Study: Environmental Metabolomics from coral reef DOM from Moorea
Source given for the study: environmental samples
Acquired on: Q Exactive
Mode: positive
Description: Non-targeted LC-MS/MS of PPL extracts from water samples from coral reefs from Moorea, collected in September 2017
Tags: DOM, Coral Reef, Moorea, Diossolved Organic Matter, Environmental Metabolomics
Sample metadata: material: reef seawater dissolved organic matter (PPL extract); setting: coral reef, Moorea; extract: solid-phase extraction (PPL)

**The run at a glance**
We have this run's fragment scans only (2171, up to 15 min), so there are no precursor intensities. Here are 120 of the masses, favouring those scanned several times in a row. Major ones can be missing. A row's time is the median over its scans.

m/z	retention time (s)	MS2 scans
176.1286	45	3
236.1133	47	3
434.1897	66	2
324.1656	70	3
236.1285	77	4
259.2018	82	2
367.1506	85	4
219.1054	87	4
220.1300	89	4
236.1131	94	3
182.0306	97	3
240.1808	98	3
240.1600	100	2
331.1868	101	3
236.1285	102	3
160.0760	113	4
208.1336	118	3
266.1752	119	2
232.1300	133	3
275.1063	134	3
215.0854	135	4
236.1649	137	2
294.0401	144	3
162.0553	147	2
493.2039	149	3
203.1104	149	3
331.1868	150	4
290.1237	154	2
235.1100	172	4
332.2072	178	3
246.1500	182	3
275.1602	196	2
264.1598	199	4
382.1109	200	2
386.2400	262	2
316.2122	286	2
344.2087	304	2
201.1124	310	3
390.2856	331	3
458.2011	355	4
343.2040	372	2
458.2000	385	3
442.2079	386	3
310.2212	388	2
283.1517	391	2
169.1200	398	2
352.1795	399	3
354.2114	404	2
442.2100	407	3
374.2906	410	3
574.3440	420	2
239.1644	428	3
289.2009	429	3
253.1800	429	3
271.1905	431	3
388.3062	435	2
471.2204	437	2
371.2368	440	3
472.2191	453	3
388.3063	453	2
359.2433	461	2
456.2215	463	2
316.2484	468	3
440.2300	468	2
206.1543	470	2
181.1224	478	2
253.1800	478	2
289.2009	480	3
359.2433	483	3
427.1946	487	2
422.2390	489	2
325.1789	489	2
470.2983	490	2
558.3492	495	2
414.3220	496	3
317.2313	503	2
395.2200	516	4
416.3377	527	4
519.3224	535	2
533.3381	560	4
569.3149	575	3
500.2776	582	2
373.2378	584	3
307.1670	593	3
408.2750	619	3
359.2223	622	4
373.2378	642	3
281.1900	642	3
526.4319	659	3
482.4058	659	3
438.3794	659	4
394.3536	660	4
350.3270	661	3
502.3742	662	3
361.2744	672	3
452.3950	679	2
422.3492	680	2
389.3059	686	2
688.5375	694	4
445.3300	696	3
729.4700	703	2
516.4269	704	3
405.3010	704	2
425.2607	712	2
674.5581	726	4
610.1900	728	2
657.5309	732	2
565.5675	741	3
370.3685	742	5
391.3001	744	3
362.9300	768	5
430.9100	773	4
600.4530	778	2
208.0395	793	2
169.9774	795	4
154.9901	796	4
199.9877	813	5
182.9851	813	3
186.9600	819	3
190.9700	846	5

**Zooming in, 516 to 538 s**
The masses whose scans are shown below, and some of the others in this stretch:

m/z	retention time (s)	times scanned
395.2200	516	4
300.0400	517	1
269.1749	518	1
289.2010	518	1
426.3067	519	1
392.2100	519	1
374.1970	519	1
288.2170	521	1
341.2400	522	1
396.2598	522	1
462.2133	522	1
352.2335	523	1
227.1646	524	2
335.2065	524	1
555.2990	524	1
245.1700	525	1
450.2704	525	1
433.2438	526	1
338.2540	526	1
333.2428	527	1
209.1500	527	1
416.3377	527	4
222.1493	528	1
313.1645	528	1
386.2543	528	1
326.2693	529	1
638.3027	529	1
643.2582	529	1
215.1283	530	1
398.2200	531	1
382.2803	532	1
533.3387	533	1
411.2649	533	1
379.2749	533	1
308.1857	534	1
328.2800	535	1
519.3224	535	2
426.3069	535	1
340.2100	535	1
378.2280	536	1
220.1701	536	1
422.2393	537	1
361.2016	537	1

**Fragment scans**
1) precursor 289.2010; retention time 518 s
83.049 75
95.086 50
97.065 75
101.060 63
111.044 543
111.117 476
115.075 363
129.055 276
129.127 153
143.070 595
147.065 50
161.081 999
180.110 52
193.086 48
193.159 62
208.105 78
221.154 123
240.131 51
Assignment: Ion C15H29O5+, likely [M+H]+ of C15H28O5; structure open.
Peaks:
83.049 C5H7O+
95.086 C7H11+
97.065 C6H9O+
101.060 C5H9O2+
111.044 C6H7O2+
111.117 C8H15+
115.075 C6H11O2+
129.055 C6H9O3+
129.127 C8H17O+
143.070 C7H11O3+
147.065 C6H11O4+
161.081 C7H13O4+
193.159 C13H21O+
221.154 C14H21O2+
Ranked candidates for C15H28O5 [M+H]+:
O=C(O)CCCCCC(=O)OCCCCCCCCO (in silico): 9%
COC(=O)CCCCC(=O)OCCCCCCCCO (in silico): 6%
none of these: 85%

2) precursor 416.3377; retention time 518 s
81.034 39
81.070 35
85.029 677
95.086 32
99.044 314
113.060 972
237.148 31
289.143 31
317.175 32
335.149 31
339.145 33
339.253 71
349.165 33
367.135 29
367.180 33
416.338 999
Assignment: Lipid: CAR 16:0;O (C23H45NO5, [M+H]+).
Peaks:
85.029 C4H5O2+
99.044 C5H7O2+
113.060 C6H9O2+
339.253 C20H35O4+
416.338 precursor

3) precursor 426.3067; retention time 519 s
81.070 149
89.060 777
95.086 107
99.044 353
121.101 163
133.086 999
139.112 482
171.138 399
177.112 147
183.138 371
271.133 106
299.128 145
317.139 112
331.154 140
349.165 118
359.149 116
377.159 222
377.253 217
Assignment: Ion C20H44NO8+, likely [M+NH4]+ of C20H40O8; structure open.
Peaks:
81.070 C6H9+
89.060 C4H9O2+
95.086 C7H11+
99.044 C5H7O2+
121.101 C9H13+
133.086 C6H13O3+
139.112 C9H15O+
171.138 C10H19O2+
177.112 C8H17O4+
183.138 C11H19O2+
377.253 C19H37O7+

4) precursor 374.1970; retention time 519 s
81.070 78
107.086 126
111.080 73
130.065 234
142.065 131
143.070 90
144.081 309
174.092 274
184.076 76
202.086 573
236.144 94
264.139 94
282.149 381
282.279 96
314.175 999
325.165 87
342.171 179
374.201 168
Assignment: Ion C21H28NO5+, likely [M+H]+ of C21H27NO5; structure open.
Peaks:
81.070 C6H9+
107.086 C8H11+
111.080 C7H11O+
130.065 C9H8N+
142.065 C10H8N+
143.070 C7H11O3+
144.081 C10H10N+
174.092 C11H12NO+
184.076 C12H10NO+
202.086 C12H12NO2+
236.144 C17H18N+
264.139 C18H18NO+
282.149 C18H20NO2+
314.175 C19H24NO3+
342.171 C20H24NO4+

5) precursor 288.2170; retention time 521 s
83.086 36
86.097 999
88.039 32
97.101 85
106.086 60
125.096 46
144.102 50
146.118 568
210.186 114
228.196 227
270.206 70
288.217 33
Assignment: Ion formula C15H30NO4+; adduct and structure open.
Peaks:
86.097 C5H12N+
97.101 C7H13+
106.086 C4H12NO2+
125.096 C8H13O+
144.102 C7H14NO2+
146.118 C7H16NO2+
210.186 C13H24NO+
228.196 C13H26NO2+
288.217 precursor

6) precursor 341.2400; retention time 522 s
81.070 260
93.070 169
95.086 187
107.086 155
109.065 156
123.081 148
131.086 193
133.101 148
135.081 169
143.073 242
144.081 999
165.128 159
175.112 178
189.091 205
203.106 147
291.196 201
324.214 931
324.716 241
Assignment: Mass differences fit NH3 to 324.214. By mass alone: 135.081 C9H11O+, 133.101 C10H13+, 131.086 C10H11+, 123.081 C8H11O+, 109.065 C7H9O+, 107.086 C8H11+, 95.086 C7H11+, 93.070 C7H9+, 81.070 C6H9+. Ranked ion formulas (unconfirmed): C13H33N4O6+, score 0.12. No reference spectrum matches.

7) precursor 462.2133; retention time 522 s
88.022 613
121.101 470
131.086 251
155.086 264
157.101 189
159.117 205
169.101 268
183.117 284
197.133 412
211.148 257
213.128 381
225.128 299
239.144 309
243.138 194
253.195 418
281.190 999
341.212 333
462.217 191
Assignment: By mass alone: 169.101 C13H13+, 159.117 C12H15+, 157.101 C12H13+, 155.086 C12H11+, 131.086 C10H11+, 121.101 C9H13+. No confident formula. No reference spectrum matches.

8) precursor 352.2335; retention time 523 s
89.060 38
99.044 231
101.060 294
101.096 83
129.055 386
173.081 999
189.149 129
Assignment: Ion C16H34NO7+, likely [M+NH4]+ of C16H30O7; structure open.
Peaks:
99.044 C5H7O2+
101.060 C5H9O2+
101.096 C6H13O+
129.055 C6H9O3+
173.081 C8H13O4+
189.149 C10H21O3+
Ranked candidates for C16H30O7 [M+NH4]+:
CCCCOCCOCCOCCOC(=O)CCCC(=O)OC (in silico): 18%
none of these: 82%

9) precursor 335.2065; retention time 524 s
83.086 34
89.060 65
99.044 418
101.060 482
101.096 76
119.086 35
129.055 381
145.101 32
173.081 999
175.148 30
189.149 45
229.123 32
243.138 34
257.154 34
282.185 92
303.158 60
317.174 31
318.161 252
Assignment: Elutes with scan 8, and the two masses fit one molecule, C16H30O7, as [M+NH4]+ there and [M+H]+ here. That would make the ion C16H31O7+.
Peaks:
89.060 C4H9O2+
99.044 C5H7O2+
101.060 C5H9O2+
101.096 C6H13O+
129.055 C6H9O3+
173.081 C8H13O4+
189.149 C10H21O3+
Ranked candidates for C16H30O7 [M+H]+:
CCCCOCCOCCOCCOC(=O)CCCC(=O)OC (in silico): 15%
none of these: 85%

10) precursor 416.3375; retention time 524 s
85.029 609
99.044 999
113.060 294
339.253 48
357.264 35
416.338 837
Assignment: [M+H]+ of CAR 16:0;O, C23H45NO5 (rule-based lipid annotation). The places of the oxygens and of any double bond are not determined.
Peaks:
85.029 C4H5O2+
99.044 C5H7O2+
113.060 C6H9O2+
339.253 C20H35O4+
416.338 precursor

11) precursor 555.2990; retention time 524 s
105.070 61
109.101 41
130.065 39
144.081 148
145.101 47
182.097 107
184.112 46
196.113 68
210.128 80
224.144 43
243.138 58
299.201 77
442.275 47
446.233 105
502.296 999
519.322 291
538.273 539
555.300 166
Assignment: Best ion formula, uncertain: C32H44ClN2O4+.
Peaks:
105.070 C8H9+
109.101 C8H13+
144.081 C10H10N+
145.101 C11H13+
182.097 C13H12N+
184.112 C13H14N+
196.113 C14H14N+
210.128 C15H16N+
224.144 C16H18N+
243.138 C16H19O2+
299.201 C20H27O2+
442.275 C30H36NO2+
446.233 C25H35ClN2O3+•
502.296 C29H43ClN2O3+•
519.322 C32H43N2O4+
538.273 C32H41ClNO4+
555.300 precursor

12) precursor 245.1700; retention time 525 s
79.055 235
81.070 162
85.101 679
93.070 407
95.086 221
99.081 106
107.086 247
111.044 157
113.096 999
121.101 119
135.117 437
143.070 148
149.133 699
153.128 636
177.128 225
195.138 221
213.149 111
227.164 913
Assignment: By mass alone: 153.128 C10H17O+, 113.096 C7H13O+, 99.081 C6H11O+, 95.086 C7H11+, 85.101 C6H13+, 81.070 C6H9+. No confident formula. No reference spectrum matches.

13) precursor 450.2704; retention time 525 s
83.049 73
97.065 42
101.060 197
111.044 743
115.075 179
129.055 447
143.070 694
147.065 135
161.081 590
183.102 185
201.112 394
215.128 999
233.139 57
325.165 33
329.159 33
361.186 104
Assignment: Ion C21H40NO9+, likely [M+NH4]+ of C21H36O9; structure open.
Peaks:
83.049 C5H7O+
97.065 C6H9O+
101.060 C5H9O2+
111.044 C6H7O2+
115.075 C6H11O2+
129.055 C6H9O3+
143.070 C7H11O3+
147.065 C6H11O4+
161.081 C7H13O4+
183.102 C10H15O3+
201.112 C10H17O4+
215.128 C11H19O4+
233.139 C11H21O5+
361.186 C17H29O8+

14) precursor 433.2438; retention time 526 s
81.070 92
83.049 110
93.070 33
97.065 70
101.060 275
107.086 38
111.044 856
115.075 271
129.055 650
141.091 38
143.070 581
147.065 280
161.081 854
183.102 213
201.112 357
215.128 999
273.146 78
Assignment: Comes out with scan 13, and together they fit one molecule, C21H36O9, as [M+NH4]+ there and [M+H]+ here. That would make the ion C21H37O9+.
Peaks:
81.070 C6H9+
83.049 C5H7O+
97.065 C6H9O+
101.060 C5H9O2+
111.044 C6H7O2+
115.075 C6H11O2+
129.055 C6H9O3+
143.070 C7H11O3+
147.065 C6H11O4+
161.081 C7H13O4+
183.102 C10H15O3+
201.112 C10H17O4+
215.128 C11H19O4+

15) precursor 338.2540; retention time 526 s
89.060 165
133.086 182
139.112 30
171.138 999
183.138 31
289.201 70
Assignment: Ion C16H36NO6+, likely [M+NH4]+ of C16H32O6; structure open.
Peaks:
89.060 C4H9O2+
133.086 C6H13O3+
171.138 C10H19O2+
289.201 C15H29O5+

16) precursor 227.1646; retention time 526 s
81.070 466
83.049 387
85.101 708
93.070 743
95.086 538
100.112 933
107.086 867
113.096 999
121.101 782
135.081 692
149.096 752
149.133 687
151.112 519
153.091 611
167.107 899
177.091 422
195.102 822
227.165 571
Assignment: Ion C13H23O3+, likely [M+H]+ of C13H22O3; structure open.
Peaks:
81.070 C6H9+
83.049 C5H7O+
85.101 C6H13+
93.070 C7H9+
95.086 C7H11+
107.086 C8H11+
113.096 C7H13O+
121.101 C9H13+
149.096 C10H13O+
149.133 C11H17+
151.112 C10H15O+
153.091 C9H13O2+
167.107 C10H15O2+
227.165 precursor

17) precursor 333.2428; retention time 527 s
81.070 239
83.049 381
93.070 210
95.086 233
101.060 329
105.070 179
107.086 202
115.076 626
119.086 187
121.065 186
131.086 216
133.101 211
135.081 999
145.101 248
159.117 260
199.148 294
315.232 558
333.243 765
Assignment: Ion formula C21H33O3+; adduct and structure open.
Peaks:
81.070 C6H9+
83.049 C5H7O+
93.070 C7H9+
95.086 C7H11+
101.060 C5H9O2+
105.070 C8H9+
107.086 C8H11+
115.076 C6H11O2+
119.086 C9H11+
121.065 C8H9O+
131.086 C10H11+
133.101 C10H13+
135.081 C9H11O+
145.101 C11H13+
159.117 C12H15+
199.148 C15H19+
315.232 C21H31O2+
333.243 precursor

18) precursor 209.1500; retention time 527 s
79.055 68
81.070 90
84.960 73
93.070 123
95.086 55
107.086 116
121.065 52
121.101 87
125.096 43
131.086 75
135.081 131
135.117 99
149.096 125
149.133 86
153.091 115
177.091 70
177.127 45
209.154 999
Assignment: No confident formula. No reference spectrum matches.

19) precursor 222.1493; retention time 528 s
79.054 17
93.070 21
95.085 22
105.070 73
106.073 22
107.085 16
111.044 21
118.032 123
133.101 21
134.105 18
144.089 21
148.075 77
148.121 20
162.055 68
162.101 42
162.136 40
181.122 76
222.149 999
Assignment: Best ion formula, uncertain: C13H20NO2+.

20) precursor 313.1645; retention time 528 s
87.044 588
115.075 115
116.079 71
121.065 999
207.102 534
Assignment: Ion C16H25O6+, likely [M+H]+ of C16H24O6; structure open.
Peaks:
87.044 C4H7O2+
115.075 C6H11O2+
121.065 C8H9O+
207.102 C12H15O3+
Ranked candidates for C16H24O6 [M+H]+:
COc1ccc(CCC(=O)OCCOCCOCCO)cc1 (in silico): 16%
none of these: 84%

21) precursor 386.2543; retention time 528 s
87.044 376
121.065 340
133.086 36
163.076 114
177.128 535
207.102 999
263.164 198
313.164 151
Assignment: Likely Cc1cc(CCC(=O)OCCOCCOCCO)cc(C(C)(C)C)c1O (C20H32O6, [M+NH4]+). Likely class: Benzene and substituted derivatives.
Peaks:
87.044 C4H7O2+
121.065 C8H9O+
163.076 C10H11O2+
177.128 C12H17O+ (*Cc1cc(C)c(O)c(C(C)(C)C)c1)
207.102 C12H15O3+
313.164 C16H25O6+ (*c1cc(CCC(=O)OCCOCCOCCO)cc(C)c1O)
Ranked candidates for C20H32O6 [M+NH4]+:
Cc1cc(CCC(=O)OCCOCCOCCO)cc(C(C)(C)C)c1O: 80%
none of these: 20%

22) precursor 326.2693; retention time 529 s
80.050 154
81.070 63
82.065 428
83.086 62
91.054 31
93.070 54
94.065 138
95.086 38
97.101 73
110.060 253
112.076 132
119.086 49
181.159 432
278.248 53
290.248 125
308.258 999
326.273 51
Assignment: Ion formula C19H36NO3+; adduct and structure open.
Peaks:
80.050 C5H6N+
81.070 C6H9+
82.065 C5H8N+
83.086 C6H11+
93.070 C7H9+
94.065 C6H8N+
97.101 C7H13+
110.060 C6H8NO+
112.076 C6H10NO+
119.086 C9H11+
181.159 C12H21O+
278.248 C18H32NO+
290.248 C19H32NO+
308.258 C19H34NO2+
326.273 precursor

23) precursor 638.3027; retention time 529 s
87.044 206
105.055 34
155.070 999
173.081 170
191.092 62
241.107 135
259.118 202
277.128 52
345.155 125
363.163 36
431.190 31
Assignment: Likely CC(O)CC(=O)OC(C)CC(=O)OC(C)CC(=O)OC(C)CC(=O)OC(C)CC(=O)OC(C)CC(=O)OC(C)CC(=O)O (C28H44O15, [M+NH4]+). Likely class: Carboxylic acids and derivatives.
Peaks:
87.044 C4H7O2+
155.070 C8H11O3+
173.081 C8H13O4+
191.092 C8H15O5+
241.107 C12H17O5+
259.118 C12H19O6+
277.128 C12H21O7+
345.155 C16H25O8+
Ranked candidates for C28H44O15 [M+NH4]+:
CC(O)CC(=O)OC(C)CC(=O)OC(C)CC(=O)OC(C)CC(=O)OC(C)CC(=O)OC(C)CC(=O)OC(C)CC(=O)O: 75%
none of these: 25%

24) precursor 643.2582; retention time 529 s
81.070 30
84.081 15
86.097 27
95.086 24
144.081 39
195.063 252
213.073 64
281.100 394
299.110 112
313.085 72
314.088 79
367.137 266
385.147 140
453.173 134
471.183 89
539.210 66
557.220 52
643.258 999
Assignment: Appears at about the same time as scan 23, and the two masses fit one molecule, C28H44O15, as [M+NH4]+ there and [M+Na]+ here. Likely CC(O)CC(=O)OC(C)CC(=O)OC(C)CC(=O)OC(C)CC(=O)OC(C)CC(=O)OC(C)CC(=O)OC(C)CC(=O)O (C28H44O15, [M+Na]+).
Peaks:
81.070 C6H9+
95.086 C7H11+
195.063 C8H12NaO4+
213.073 C8H14NaO5+
281.100 C12H18NaO6+
299.110 C12H20NaO7+
367.137 C16H24NaO8+
385.147 C16H26NaO9+
453.173 C20H30NaO10+
471.183 C20H32NaO11+
539.210 C24H36NaO12+
557.220 C24H38NaO13+
643.258 precursor
Ranked candidates for C28H44O15 [M+Na]+:
CC(O)CC(=O)OC(C)CC(=O)OC(C)CC(=O)OC(C)CC(=O)OC(C)CC(=O)OC(C)CC(=O)OC(C)CC(=O)O: 77%
none of these: 23%

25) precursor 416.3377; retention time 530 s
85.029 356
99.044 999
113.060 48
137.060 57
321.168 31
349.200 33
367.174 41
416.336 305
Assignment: Ion formula C23H46NO5+; adduct and structure open.
Peaks:
85.029 C4H5O2+
99.044 C5H7O2+
113.060 C6H9O2+
137.060 C8H9O2+
416.336 precursor

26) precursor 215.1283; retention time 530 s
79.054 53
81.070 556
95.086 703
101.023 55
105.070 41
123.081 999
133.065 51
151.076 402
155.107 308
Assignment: Ion C11H19O4+, likely [M+H]+ of C11H18O4; structure open.
Peaks:
79.054 C6H7+
81.070 C6H9+
95.086 C7H11+
101.023 C4H5O3+
105.070 C8H9+
123.081 C8H11O+
133.065 C9H9O+
151.076 C9H11O2+
155.107 C9H15O2+

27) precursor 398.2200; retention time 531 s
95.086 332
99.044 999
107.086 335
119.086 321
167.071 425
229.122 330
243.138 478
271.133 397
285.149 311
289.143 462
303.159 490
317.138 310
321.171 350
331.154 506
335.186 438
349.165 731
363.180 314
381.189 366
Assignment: Ion C20H32NO7+, likely [M+NH4]+ of C20H28O7; structure open.
Peaks:
95.086 C7H11+
99.044 C5H7O2+
107.086 C8H11+
119.086 C9H11+
167.071 C9H11O3+
271.133 C17H19O3+
285.149 C18H21O3+
289.143 C17H21O4+
303.159 C18H23O4+
317.138 C18H21O5+
321.171 C18H25O5+
331.154 C19H23O5+
335.186 C19H27O5+
349.165 C19H25O6+
363.180 C20H27O6+

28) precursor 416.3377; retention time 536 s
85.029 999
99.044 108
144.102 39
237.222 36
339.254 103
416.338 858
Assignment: CAR 16:0;O, C23H45NO5, [M+H]+; acylcarnitine by its class-specific fragments.
Peaks:
85.029 C4H5O2+
99.044 C5H7O2+
339.254 C20H35O4+
416.338 precursor

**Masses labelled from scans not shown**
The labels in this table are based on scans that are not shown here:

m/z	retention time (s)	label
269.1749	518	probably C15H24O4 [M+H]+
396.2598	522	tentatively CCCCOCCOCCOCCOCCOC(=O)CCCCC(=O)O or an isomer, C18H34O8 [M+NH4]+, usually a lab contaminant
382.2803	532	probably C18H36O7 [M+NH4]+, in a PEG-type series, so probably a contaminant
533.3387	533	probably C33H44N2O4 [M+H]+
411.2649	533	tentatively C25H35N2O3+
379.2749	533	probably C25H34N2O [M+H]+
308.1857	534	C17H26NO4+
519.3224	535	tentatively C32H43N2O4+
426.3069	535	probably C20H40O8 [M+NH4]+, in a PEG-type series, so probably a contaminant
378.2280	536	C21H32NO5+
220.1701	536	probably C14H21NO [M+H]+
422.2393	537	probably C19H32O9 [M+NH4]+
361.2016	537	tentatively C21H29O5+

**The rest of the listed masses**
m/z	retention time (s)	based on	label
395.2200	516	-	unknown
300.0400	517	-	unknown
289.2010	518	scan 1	probably C15H28O5 [M+H]+
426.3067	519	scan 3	probably C20H40O8 [M+NH4]+, in a PEG-type series, so probably a contaminant
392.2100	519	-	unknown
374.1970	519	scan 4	probably C21H27NO5 [M+H]+
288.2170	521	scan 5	C15H30NO4+
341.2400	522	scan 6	unknown
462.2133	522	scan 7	unknown
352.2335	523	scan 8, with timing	probably [M+NH4]+ of the molecule that gives 335.2065 (C16H30O7)
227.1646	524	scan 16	probably C13H22O3 [M+H]+
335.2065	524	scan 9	probably C16H30O7 [M+H]+
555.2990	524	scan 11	tentatively C32H44ClN2O4+
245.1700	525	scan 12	unknown
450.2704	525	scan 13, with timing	probably [M+NH4]+ of the molecule that gives 433.2438 (C21H36O9)
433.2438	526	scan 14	probably C21H36O9 [M+H]+
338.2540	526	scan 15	probably C16H32O6 [M+NH4]+, in a PEG-type series, so probably a contaminant
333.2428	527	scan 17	C21H33O3+
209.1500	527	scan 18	unknown
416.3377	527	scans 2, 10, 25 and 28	CAR 16:0;O, C23H45NO5 [M+H]+
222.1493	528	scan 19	tentatively C13H20NO2+
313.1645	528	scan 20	probably C16H24O6 [M+H]+
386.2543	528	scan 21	likely Cc1cc(CCC(=O)OCCOCCOCCO)cc(C(C)(C)C)c1O, C20H32O6 [M+NH4]+, usually a lab contaminant
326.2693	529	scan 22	C19H36NO3+
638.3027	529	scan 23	likely CC(O)CC(=O)OC(C)CC(=O)OC(C)CC(=O)OC(C)CC(=O)OC(C)CC(=O)OC(C)CC(=O)OC(C)CC(=O)O, C28H44O15 [M+NH4]+, usually a lab contaminant
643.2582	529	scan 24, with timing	probably [M+Na]+ of the molecule that gives 638.3027 (C28H44O15), usually a lab contaminant
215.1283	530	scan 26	probably C11H18O4 [M+H]+
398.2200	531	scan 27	probably C20H28O7 [M+NH4]+
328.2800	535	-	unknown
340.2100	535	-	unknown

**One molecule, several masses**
- At 524 s, 2 masses probably come from one molecule, C16H30O7: 335.2065 [M+H]+ and 352.2335 [M+NH4]+.
- At 526 s, 2 masses probably come from one molecule, C21H36O9: 433.2438 [M+H]+ and 450.2704 [M+NH4]+.
- At 529 s, 2 masses probably come from one molecule, likely CC(O)CC(=O)OC(C)CC(=O)OC(C)CC(=O)OC(C)CC(=O)OC(C)CC(=O)OC(C)CC(=O)OC(C)CC(=O)O (C28H44O15), usually a lab contaminant: 638.3027 [M+NH4]+ and 643.2582 [M+Na]+.